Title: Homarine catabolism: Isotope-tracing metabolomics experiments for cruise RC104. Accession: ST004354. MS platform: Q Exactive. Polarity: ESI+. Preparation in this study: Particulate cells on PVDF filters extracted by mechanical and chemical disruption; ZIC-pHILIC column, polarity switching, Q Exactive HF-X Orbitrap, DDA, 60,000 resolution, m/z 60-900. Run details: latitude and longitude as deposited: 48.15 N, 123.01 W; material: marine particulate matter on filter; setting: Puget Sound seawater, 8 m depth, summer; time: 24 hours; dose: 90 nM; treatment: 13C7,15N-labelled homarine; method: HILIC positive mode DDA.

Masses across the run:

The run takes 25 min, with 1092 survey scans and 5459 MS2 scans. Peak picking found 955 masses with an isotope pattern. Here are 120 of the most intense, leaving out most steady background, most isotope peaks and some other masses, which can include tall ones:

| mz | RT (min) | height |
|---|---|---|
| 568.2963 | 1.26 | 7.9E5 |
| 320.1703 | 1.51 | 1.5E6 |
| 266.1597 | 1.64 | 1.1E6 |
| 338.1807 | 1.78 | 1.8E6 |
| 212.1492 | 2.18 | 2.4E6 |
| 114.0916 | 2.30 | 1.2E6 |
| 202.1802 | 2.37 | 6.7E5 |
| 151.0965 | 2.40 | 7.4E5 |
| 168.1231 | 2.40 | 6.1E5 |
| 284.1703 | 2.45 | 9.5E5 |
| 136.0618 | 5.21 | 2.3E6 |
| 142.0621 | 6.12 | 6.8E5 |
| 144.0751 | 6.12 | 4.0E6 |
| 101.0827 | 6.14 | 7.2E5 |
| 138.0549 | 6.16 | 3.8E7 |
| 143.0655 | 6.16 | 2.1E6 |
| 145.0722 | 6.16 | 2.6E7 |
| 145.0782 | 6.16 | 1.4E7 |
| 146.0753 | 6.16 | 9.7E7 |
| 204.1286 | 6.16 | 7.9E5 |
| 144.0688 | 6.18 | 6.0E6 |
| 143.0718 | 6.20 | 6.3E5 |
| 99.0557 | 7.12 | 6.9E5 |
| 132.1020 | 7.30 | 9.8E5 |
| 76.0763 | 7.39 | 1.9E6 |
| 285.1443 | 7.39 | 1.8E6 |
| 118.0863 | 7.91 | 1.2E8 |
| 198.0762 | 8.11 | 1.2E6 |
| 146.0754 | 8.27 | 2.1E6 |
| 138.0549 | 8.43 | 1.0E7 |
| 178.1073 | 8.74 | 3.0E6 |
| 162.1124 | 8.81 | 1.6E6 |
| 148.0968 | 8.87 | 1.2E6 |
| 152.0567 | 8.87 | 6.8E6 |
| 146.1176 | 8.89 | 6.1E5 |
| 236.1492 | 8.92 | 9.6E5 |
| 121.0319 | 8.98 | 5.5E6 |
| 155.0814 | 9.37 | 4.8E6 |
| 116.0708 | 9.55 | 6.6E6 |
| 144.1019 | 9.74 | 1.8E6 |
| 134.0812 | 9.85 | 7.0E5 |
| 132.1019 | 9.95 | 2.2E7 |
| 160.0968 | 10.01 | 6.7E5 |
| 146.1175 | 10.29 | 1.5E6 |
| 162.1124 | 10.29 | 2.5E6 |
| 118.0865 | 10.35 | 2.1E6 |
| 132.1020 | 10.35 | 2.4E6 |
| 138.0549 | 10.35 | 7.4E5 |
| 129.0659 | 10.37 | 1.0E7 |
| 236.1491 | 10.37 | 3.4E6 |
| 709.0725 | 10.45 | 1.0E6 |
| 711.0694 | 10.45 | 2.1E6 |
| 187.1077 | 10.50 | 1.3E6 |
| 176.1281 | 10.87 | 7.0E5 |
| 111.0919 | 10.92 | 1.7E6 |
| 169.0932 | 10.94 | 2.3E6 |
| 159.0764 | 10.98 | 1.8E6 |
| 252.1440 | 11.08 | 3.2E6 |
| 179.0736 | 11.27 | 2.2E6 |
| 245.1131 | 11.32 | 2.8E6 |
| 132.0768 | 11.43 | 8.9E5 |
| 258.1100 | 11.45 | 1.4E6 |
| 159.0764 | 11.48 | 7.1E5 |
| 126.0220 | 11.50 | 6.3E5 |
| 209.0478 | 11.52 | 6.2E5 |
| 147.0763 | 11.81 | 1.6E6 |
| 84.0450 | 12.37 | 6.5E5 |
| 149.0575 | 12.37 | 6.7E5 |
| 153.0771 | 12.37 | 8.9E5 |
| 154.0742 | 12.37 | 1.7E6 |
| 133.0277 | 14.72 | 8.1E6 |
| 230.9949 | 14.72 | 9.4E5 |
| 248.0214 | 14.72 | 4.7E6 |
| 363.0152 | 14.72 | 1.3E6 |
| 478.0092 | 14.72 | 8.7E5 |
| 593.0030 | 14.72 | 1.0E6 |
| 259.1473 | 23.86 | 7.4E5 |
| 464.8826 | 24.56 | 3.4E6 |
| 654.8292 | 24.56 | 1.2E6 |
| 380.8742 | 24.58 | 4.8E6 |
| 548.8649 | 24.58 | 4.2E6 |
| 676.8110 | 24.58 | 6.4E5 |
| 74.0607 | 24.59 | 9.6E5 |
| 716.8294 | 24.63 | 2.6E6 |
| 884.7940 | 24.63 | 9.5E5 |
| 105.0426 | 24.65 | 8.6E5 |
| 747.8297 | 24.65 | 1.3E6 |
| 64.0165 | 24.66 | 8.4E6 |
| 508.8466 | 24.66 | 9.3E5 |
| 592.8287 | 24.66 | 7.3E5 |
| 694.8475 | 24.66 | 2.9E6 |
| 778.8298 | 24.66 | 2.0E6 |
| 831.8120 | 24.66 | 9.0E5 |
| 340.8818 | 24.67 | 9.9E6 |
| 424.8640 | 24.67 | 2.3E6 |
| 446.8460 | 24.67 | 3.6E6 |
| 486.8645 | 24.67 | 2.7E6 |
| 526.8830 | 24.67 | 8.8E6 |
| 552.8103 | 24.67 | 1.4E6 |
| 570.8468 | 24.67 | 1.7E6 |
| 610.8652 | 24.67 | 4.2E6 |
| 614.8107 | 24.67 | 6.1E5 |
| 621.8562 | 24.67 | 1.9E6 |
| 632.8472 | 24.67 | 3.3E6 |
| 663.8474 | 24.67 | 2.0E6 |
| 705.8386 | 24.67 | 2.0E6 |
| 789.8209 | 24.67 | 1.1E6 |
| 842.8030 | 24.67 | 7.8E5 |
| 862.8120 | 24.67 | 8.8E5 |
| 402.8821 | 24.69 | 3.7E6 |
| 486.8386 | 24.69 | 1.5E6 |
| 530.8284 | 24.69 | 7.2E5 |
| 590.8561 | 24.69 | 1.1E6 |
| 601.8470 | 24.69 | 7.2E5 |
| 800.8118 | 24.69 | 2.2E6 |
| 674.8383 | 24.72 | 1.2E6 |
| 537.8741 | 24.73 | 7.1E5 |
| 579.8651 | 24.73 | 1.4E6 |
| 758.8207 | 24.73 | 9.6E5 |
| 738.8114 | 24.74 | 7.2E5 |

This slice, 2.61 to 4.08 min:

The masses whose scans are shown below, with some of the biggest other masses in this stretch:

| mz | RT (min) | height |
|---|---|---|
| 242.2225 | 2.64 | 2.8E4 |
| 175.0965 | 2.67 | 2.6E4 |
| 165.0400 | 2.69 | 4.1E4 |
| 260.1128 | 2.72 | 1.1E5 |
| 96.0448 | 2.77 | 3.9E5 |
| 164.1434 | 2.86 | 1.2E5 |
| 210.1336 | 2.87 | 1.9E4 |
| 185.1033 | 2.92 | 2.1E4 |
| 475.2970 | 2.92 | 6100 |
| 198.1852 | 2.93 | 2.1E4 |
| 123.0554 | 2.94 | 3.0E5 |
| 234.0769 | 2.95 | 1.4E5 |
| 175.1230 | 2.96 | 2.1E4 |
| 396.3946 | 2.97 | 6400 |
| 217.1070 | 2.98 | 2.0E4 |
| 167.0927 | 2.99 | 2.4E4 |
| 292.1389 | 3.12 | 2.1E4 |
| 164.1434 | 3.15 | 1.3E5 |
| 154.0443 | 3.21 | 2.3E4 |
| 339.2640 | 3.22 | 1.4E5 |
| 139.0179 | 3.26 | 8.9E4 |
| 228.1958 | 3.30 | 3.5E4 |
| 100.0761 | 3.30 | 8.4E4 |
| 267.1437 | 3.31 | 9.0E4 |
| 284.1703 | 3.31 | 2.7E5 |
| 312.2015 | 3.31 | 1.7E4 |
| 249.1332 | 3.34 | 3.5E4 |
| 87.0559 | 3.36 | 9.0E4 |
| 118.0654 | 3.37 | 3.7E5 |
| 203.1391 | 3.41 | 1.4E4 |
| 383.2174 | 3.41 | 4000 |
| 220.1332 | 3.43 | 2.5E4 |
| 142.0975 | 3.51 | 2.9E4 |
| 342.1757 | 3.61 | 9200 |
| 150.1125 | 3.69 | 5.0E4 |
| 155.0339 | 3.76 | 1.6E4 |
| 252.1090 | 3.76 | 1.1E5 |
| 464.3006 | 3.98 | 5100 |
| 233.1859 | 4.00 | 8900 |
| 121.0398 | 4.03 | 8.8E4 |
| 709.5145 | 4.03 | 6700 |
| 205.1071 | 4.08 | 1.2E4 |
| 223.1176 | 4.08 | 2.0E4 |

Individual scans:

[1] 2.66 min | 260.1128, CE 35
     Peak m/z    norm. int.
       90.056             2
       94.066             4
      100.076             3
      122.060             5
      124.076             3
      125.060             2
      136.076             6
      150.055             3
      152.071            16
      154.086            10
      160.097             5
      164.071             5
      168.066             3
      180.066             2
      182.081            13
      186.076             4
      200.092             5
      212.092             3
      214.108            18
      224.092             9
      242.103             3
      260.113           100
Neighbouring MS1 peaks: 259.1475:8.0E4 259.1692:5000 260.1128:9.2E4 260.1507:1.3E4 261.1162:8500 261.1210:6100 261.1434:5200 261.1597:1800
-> C11H18NO6+; most likely C11H17NO6 as [M+H]+. No structure assigned. Class: Carboxylic acids and derivatives.
Annotated peaks: 90.056 C3H8NO2+; 94.066 C6H8N+; 100.076 C5H10NO+; 122.060 C7H8NO+; 124.076 C7H10NO+; 125.060 C7H9O2+; 136.076 C8H10NO+; 150.055 C8H8NO2+; 152.071 C8H10NO2+; 154.086 C8H12NO2+; 160.097 C7H14NO3+; 164.071 C9H10NO2+; 168.066 C8H10NO3+ (loss of C3H8O3); 180.066 C9H10NO3+; 182.081 C9H12NO3+ (loss of C2H6O3); 186.076 C8H12NO4+ (loss of C3H6O2); 200.092 C9H14NO4+ (loss of C2H4O2); 212.092 C10H14NO4+ (loss of CH4O2); 214.108 C10H16NO4+ (loss of CH2O2); 224.092 C11H14NO4+ (loss of 2 H2O); 242.103 C11H16NO5+ (loss of H2O); 260.113 precursor

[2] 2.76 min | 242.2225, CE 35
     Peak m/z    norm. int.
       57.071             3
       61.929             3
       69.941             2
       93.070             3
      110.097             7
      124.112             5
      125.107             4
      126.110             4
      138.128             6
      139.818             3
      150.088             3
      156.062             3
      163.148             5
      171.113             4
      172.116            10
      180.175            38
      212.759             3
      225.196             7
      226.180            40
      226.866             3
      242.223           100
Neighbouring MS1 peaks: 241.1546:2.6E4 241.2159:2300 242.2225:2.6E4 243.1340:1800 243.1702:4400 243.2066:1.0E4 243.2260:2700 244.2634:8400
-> Mass differences fit NH3 to 225.196. Low-mass fragments fit 138.128 C9H16N+, 125.107 C7H13N2+, 124.112 C8H14N+, 110.097 C7H12N+.

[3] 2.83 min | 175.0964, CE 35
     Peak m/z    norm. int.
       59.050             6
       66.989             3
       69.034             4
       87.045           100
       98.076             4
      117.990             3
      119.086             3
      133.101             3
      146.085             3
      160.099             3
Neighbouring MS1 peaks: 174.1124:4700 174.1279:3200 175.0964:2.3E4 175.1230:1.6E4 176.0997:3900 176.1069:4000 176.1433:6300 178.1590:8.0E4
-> C8H15O4+; most likely C8H14O4 as [M+H]+. No structure assigned.
Annotated peaks: 59.050 C3H7O+; 69.034 C4H5O+; 87.045 C4H7O2+ (loss of C4H8O2)

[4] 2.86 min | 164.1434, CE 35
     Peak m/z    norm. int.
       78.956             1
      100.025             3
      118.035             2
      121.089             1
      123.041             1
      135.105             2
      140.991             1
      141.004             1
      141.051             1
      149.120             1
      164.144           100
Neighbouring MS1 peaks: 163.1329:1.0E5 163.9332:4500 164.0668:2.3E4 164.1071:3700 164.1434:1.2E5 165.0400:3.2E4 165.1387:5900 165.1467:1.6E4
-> Ion formula probably C11H18N+.

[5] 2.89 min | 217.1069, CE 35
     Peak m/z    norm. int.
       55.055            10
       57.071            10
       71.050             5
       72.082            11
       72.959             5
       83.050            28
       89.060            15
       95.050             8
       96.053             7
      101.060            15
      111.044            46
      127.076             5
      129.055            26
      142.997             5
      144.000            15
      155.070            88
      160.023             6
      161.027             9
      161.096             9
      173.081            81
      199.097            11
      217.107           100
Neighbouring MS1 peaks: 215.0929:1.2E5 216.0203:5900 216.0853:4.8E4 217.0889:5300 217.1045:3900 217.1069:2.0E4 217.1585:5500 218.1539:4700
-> Tentatively Lactone G (AA-DEG), O=C1CCCCC(=O)OCCOCCO1 (C10H16O5, [M+H]+).
Chance of each structure for C10H16O5 [M+H]+: Lactone G (AA-DEG), O=C1CCCCC(=O)OCCOCCO1: 60%; something else: 40%
Annotated peaks: 55.055 C4H7+; 57.071 C4H9+; 71.050 C4H7O+; 83.050 C5H7O+; 89.060 C4H9O2+; 95.050 C6H7O+; 101.060 C5H9O2+; 111.044 C6H7O2+; 127.076 C7H11O2+ (loss of C3H6O3); 129.055 C6H9O3+ (loss of C4H8O2); 155.070 C8H11O3+ (loss of C2H6O2); 173.081 C8H13O4+ (loss of C2H4O); 199.097 C10H15O4+ (loss of H2O); 217.107 precursor

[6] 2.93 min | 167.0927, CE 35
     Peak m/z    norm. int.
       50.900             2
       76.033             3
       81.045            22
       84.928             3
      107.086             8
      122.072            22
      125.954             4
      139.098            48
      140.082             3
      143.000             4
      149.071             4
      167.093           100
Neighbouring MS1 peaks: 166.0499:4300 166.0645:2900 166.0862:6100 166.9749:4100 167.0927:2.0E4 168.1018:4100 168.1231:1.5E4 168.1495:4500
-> Tentatively 4-amino-5-formamidomethyl-2-methylpyrimidine, Cc1ncc(CNC=O)c(N)n1 (C7H10N4O, [M+H]+).
Chance of each structure for C7H10N4O [M+H]+: 4-amino-5-formamidomethyl-2-methylpyrimidine, Cc1ncc(CNC=O)c(N)n1: 64%; N-[(Z)-3-(2-amino-1H-imidazol-5-yl)prop-2-enyl]formamide, Nc1ncc(C=CCNC=O)[nH]1: 3%; something else: 33%
Annotated peaks: 81.045 C4H5N2+ (loss of C3H6N2O); 122.072 C6H8N3+ (loss of CH3NO); 139.098 C6H11N4+ (loss of CO); 140.082 C6H10N3O+ (loss of HCN); 167.093 precursor

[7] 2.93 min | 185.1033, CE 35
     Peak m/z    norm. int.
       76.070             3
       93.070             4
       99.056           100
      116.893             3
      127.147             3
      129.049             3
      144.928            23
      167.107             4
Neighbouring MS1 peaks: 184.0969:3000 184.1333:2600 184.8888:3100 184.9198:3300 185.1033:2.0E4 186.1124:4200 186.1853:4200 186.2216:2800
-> C7H13N4O2+; most likely C7H12N4O2 as [M+H]+. No structure assigned.
Annotated peaks: 99.056 C4H7N2O+ (loss of C3H6N2O)

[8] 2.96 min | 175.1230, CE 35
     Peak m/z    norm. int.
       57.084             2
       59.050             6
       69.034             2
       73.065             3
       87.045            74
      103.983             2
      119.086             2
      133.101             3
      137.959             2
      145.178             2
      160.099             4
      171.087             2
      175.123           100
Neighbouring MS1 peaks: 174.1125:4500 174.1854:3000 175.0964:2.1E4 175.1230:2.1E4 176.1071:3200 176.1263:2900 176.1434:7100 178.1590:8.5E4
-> Composition C11H15N2+; not identified further. A better scan would help confirm this.

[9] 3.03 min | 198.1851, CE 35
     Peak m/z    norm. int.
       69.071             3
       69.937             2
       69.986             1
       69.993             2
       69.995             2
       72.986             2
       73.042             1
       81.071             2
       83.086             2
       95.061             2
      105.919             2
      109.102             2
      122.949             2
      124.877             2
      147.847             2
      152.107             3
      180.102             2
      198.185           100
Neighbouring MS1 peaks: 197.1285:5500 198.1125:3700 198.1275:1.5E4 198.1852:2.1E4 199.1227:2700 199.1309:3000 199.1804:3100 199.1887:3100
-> Composition C12H24NO+; not identified further. A better scan would help confirm this.

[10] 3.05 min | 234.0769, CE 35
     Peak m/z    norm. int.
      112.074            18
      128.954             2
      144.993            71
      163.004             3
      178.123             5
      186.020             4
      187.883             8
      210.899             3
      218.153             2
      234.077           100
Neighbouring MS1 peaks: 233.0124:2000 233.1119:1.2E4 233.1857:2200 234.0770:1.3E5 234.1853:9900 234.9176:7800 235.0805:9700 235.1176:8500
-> Tentatively C[N+](C)(CCO)CCCS(=O)(=O)[O-] (C7H17NO4S, [M+Na]+). Class: Organic sulfonic acids and derivatives.
Chance of each structure for C7H17NO4S [M+Na]+: C[N+](C)(CCO)CCCS(=O)(=O)[O-]: 54%; something else: 46%
Annotated peaks: 112.074 C4H11NNaO+; 144.993 C3H6NaO3S+ (loss of C4H11NO); 234.077 precursor

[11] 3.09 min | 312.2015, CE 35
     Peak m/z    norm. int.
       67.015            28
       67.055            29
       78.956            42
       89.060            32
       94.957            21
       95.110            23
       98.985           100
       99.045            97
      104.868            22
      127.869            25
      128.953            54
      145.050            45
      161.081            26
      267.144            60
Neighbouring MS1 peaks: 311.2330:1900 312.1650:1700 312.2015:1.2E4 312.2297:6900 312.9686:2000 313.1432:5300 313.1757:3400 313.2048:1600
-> Mass differences fit C2H7N to 267.144. Low-mass fragments fit 99.045 C5H7O2+, 89.060 C4H9O2+. Often a marker: 89.060 (polyethylene glycol unit); isomers are possible.

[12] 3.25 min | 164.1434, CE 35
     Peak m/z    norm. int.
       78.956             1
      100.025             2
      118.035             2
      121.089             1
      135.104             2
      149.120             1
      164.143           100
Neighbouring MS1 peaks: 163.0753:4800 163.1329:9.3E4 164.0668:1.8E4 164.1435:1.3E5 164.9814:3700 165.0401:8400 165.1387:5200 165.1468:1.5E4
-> Ion formula probably C11H18N+.

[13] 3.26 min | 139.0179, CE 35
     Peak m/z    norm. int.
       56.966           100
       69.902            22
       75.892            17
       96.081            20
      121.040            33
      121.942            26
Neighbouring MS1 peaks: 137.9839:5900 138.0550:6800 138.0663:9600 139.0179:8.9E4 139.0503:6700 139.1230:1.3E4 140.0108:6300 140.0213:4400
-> Likely inorganic or metal-containing ion.

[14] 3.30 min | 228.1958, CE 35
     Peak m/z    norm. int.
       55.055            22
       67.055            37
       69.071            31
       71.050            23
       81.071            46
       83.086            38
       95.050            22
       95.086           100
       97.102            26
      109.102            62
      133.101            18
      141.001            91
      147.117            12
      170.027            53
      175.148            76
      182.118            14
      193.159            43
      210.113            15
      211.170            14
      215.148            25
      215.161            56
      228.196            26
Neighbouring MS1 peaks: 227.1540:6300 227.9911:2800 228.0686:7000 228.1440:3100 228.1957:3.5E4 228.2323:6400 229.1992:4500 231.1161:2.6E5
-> C13H26NO2+; most likely C13H25NO2 as [M+H]+. No structure assigned.
Chance of each structure for C13H25NO2 [M+H]+: 13-aminotridec-8-enoic acid, NCCCCC=CCCCCCCC(=O)O: 33%; something else: 67%
Annotated peaks: 55.055 C4H7+; 67.055 C5H7+; 69.071 C5H9+; 71.050 C4H7O+; 81.071 C6H9+; 83.086 C6H11+; 95.050 C6H7O+; 95.086 C7H11+; 97.102 C7H13+; 109.102 C8H13+; 133.101 C10H13+; 147.117 C11H15+; 175.148 C13H19+ (loss of 2 H2O + NH3); 193.159 C13H21O+ (loss of H2O + NH3); 211.170 C13H23O2+ (loss of NH3); 228.196 precursor

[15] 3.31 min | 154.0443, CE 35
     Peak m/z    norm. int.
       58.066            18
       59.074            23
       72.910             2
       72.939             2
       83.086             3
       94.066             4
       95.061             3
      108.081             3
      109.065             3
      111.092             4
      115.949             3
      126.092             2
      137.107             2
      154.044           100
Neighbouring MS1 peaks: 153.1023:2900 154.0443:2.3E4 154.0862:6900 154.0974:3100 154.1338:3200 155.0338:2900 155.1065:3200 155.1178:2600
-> Low-mass fragments fit 109.065 C7H9O+, 95.061 C5H7N2+, 94.066 C6H8N+.

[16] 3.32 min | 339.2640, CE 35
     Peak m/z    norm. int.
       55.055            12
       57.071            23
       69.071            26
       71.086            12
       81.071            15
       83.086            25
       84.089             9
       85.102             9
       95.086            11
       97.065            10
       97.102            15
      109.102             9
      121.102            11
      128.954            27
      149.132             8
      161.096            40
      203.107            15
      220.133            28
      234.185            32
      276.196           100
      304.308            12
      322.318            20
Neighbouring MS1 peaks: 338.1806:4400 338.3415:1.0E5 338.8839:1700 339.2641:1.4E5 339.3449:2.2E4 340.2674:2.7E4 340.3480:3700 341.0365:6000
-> Tentative formulas, best first: C19H35N2O3+ 0.54. If right, neutral C19H34N2O3, [M+H]+. Under C19H35N2O3+: fragment formulas: 276.196 C17H26NO2+, 234.185 C15H24NO+, 161.096 C11H13O+, 149.132 C11H17+, 121.102 C9H13+, 109.102 C8H13+, 97.102 C7H13+, 97.065 C6H9O+, 95.086 C7H11+, 85.102 C6H13+, 83.086 C6H11+, 81.071 C6H9+, 71.086 C5H11+, 69.071 C5H9+, 57.071 C4H9+, 55.055 C4H7+.

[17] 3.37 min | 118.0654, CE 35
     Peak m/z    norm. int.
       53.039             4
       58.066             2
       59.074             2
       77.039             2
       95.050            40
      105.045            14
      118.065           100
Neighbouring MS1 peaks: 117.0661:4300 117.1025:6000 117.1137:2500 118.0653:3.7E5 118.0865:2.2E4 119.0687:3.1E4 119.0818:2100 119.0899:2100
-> Ion formula probably C8H8N+.

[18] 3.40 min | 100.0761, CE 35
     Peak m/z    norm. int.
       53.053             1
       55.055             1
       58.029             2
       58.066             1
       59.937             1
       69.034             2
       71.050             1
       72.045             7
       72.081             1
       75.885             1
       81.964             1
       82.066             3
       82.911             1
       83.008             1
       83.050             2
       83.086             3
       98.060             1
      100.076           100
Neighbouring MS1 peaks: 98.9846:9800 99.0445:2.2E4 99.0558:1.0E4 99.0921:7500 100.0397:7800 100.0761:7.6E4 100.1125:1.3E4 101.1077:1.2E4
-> C5H10NO+; most likely C5H9NO as [M+H]+. No structure assigned.
Chance of each structure for C5H9NO [M+H]+: Butyl isocyanate, CCCCN=C=O: 16%; 4-ethylazetidin-2-one, CCC1CC(=O)N1: 7%; something else: 77%
Annotated peaks: 55.055 C4H7+ (loss of CH3NO); 58.029 C2H4NO+ (loss of C3H6); 58.066 C3H8N+ (loss of C2H2O); 69.034 C4H5O+ (loss of CH5N); 71.050 C4H7O+ (loss of CH3N); 72.045 C3H6NO+ (loss of C2H4); 72.081 C4H10N+ (loss of CO); 82.066 C5H8N+ (loss of H2O); 83.050 C5H7O+ (loss of NH3); 100.076 precursor

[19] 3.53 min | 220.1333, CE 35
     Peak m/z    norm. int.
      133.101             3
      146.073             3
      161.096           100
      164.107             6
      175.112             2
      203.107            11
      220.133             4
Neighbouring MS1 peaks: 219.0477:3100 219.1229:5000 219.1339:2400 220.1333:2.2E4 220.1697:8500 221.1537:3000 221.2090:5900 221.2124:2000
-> Composition C13H18NO2+; not identified further.
Annotated peaks: 161.096 C11H13O+ (loss of C2H5NO); 164.107 C10H14NO+ (loss of C3H4O); 203.107 C13H15O2+ (loss of NH3); 220.133 precursor

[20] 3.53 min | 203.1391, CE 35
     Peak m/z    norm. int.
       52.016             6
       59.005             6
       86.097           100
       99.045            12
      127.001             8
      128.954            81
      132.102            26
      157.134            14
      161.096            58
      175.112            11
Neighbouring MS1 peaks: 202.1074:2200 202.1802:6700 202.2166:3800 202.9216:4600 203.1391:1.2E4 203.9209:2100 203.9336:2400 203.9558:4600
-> C9H19N2O3+; most likely C9H18N2O3 as [M+H]+. No structure assigned.
Chance of each structure for C9H18N2O3 [M+H]+: Ala-Ile, CCC(C)C(NC(=O)C(C)N)C(=O)O: 11%; Ala-Leu, CC(C)CC(NC(=O)C(C)N)C(=O)O: 6%; something else: 83%
Annotated peaks: 86.097 C5H12N+; 99.045 C5H7O2+; 132.102 C6H14NO2+ (loss of C3H5NO); 157.134 C8H17N2O+ (loss of CH2O2)

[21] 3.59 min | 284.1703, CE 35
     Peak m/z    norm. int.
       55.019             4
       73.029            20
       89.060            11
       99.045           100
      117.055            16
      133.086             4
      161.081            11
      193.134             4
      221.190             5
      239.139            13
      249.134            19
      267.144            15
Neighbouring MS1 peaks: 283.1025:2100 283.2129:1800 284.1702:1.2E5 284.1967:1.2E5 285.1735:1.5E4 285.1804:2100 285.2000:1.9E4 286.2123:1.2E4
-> C11H26NO7+; most likely C11H22O7 as [M+NH4]+. No structure assigned.
Chance of each structure for C11H22O7 [M+NH4]+: O=C(O)CCOCCOCCOCCOCCO (in silico): 10%; O=C(CCOCCOCCOCCO)OCCO (in silico): 5%; something else: 85%
Annotated peaks: 55.019 C3H3O+; 73.029 C3H5O2+; 89.060 C4H9O2+; 99.045 C5H7O2+; 117.055 C5H9O3+; 249.134 C11H21O6+ (loss of H2O + NH3); 267.144 C11H23O7+ (loss of NH3)

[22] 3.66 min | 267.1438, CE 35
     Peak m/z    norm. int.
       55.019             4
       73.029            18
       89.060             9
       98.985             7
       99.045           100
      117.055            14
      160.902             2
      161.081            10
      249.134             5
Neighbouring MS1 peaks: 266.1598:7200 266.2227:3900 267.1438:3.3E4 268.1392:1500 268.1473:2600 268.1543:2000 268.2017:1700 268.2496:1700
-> Elutes with scan 21, and together they fit one molecule, C11H22O7, as [M+NH4]+ there and [M+H]+ here. That would make the ion C11H23O7+.
Chance of each structure for C11H22O7 [M+H]+: O=C(O)CCOCCOCCOCCOCCO (in silico): 4%; O=C(CCO)OCCOCCOCCOCCO (in silico): 3%; O=C(CCOCCO)OCCOCCOCCO (in silico): 3%; something else: 90%
Annotated peaks: 73.029 C3H5O2+; 89.060 C4H9O2+; 99.045 C5H7O2+; 117.055 C5H9O3+; 161.081 C7H13O4+; 249.134 C11H21O6+ (loss of H2O)

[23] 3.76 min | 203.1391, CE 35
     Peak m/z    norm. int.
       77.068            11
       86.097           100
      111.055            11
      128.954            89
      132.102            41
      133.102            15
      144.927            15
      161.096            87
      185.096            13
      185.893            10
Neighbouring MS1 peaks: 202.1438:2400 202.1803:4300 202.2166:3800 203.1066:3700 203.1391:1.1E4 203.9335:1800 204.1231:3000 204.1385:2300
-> C9H19N2O3+; most likely C9H18N2O3 as [M+H]+. No structure assigned.

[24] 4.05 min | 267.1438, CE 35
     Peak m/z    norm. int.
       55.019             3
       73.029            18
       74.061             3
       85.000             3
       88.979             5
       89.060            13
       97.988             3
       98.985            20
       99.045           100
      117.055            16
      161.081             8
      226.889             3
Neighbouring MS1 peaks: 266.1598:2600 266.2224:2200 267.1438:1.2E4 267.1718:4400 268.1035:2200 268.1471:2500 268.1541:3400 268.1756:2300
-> This mass peaks at the same time as that of scan 21, and together they fit one molecule, C11H22O7, as [M+NH4]+ there and [M+H]+ here. So this ion is probably C11H23O7+.
Chance of each structure for C11H22O7 [M+H]+: O=C(O)CCOCCOCCOCCOCCO (in silico): 4%; O=C(CCO)OCCOCCOCCOCCO (in silico): 3%; O=C(CCOCCO)OCCOCCOCCO (in silico): 3%; something else: 90%
Annotated peaks: 73.029 C3H5O2+; 89.060 C4H9O2+; 99.045 C5H7O2+; 117.055 C5H9O3+; 161.081 C7H13O4+

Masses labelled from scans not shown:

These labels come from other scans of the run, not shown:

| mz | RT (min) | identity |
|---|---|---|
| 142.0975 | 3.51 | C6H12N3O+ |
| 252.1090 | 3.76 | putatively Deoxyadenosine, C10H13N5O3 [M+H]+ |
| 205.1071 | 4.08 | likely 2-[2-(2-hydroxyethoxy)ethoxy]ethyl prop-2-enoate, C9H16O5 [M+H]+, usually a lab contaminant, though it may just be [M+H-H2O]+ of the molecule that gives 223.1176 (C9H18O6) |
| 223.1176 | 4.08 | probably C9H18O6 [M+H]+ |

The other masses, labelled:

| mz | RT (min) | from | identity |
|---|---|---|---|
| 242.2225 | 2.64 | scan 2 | unknown |
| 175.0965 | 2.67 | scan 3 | probably C8H14O4 [M+H]+ |
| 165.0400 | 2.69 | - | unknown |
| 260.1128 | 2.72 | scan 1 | probably C11H17NO6 [M+H]+ |
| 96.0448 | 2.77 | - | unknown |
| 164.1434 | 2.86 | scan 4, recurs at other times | tentatively C11H18N+ (perhaps background, or a peak's tail) |
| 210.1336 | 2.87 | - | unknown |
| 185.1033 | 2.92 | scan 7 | probably C7H12N4O2 [M+H]+ |
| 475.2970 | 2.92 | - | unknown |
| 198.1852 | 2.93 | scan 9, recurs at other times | probably C12H24NO+ (perhaps background, or a peak's tail) |
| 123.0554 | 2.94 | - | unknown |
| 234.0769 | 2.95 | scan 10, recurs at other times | tentatively C[N+](C)(CCO)CCCS(=O)(=O)[O-], C7H17NO4S [M+Na]+, usually a lab contaminant (perhaps background, or a peak's tail) |
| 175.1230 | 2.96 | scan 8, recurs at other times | probably C11H15N2+ (perhaps background, or a peak's tail) |
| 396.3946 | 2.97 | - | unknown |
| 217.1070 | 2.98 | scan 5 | tentatively Lactone G (AA-DEG), C10H16O5 [M+H]+, usually a lab contaminant |
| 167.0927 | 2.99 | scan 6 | tentatively 4-amino-5-formamidomethyl-2-methylpyrimidine, C7H10N4O [M+H]+ |
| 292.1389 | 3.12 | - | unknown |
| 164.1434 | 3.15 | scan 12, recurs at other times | tentatively C11H18N+ (perhaps background, or a peak's tail) |
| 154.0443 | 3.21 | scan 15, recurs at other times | unknown (perhaps background, or a peak's tail) |
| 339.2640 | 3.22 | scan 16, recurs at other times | unknown (perhaps background, or a peak's tail) |
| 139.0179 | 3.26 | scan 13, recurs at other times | probably an inorganic or metal-containing ion (perhaps background, or a peak's tail) |
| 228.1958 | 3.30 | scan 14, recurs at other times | probably C13H25NO2 [M+H]+ (perhaps background, or a peak's tail) |
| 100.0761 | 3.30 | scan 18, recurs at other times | probably C5H9NO [M+H]+ (perhaps background, or a peak's tail) |
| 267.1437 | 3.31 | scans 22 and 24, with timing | probably [M+H]+ of the molecule that gives 284.1703 (C11H22O7) |
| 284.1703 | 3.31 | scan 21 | probably C11H22O7 [M+NH4]+ |
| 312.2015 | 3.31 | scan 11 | unknown |
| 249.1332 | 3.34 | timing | probably [M+H-H2O]+ of the molecule that gives 284.1703 (C11H22O7) |
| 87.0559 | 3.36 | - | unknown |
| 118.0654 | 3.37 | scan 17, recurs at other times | tentatively C8H8N+ (perhaps background, or a peak's tail) |
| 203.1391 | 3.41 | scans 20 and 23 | probably C9H18N2O3 [M+H]+ |
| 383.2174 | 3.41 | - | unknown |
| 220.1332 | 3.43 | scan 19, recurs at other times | C13H18NO2+ (perhaps background, or a peak's tail) |
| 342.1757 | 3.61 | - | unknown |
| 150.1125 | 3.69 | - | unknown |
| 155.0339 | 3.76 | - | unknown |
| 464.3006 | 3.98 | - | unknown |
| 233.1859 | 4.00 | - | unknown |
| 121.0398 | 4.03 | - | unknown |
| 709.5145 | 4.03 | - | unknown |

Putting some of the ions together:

- At 3.31 min, 3 masses probably come from one molecule, C11H22O7: 284.1703 [M+NH4]+, 267.1437 [M+H]+ and 249.1332 [M+H-H2O]+.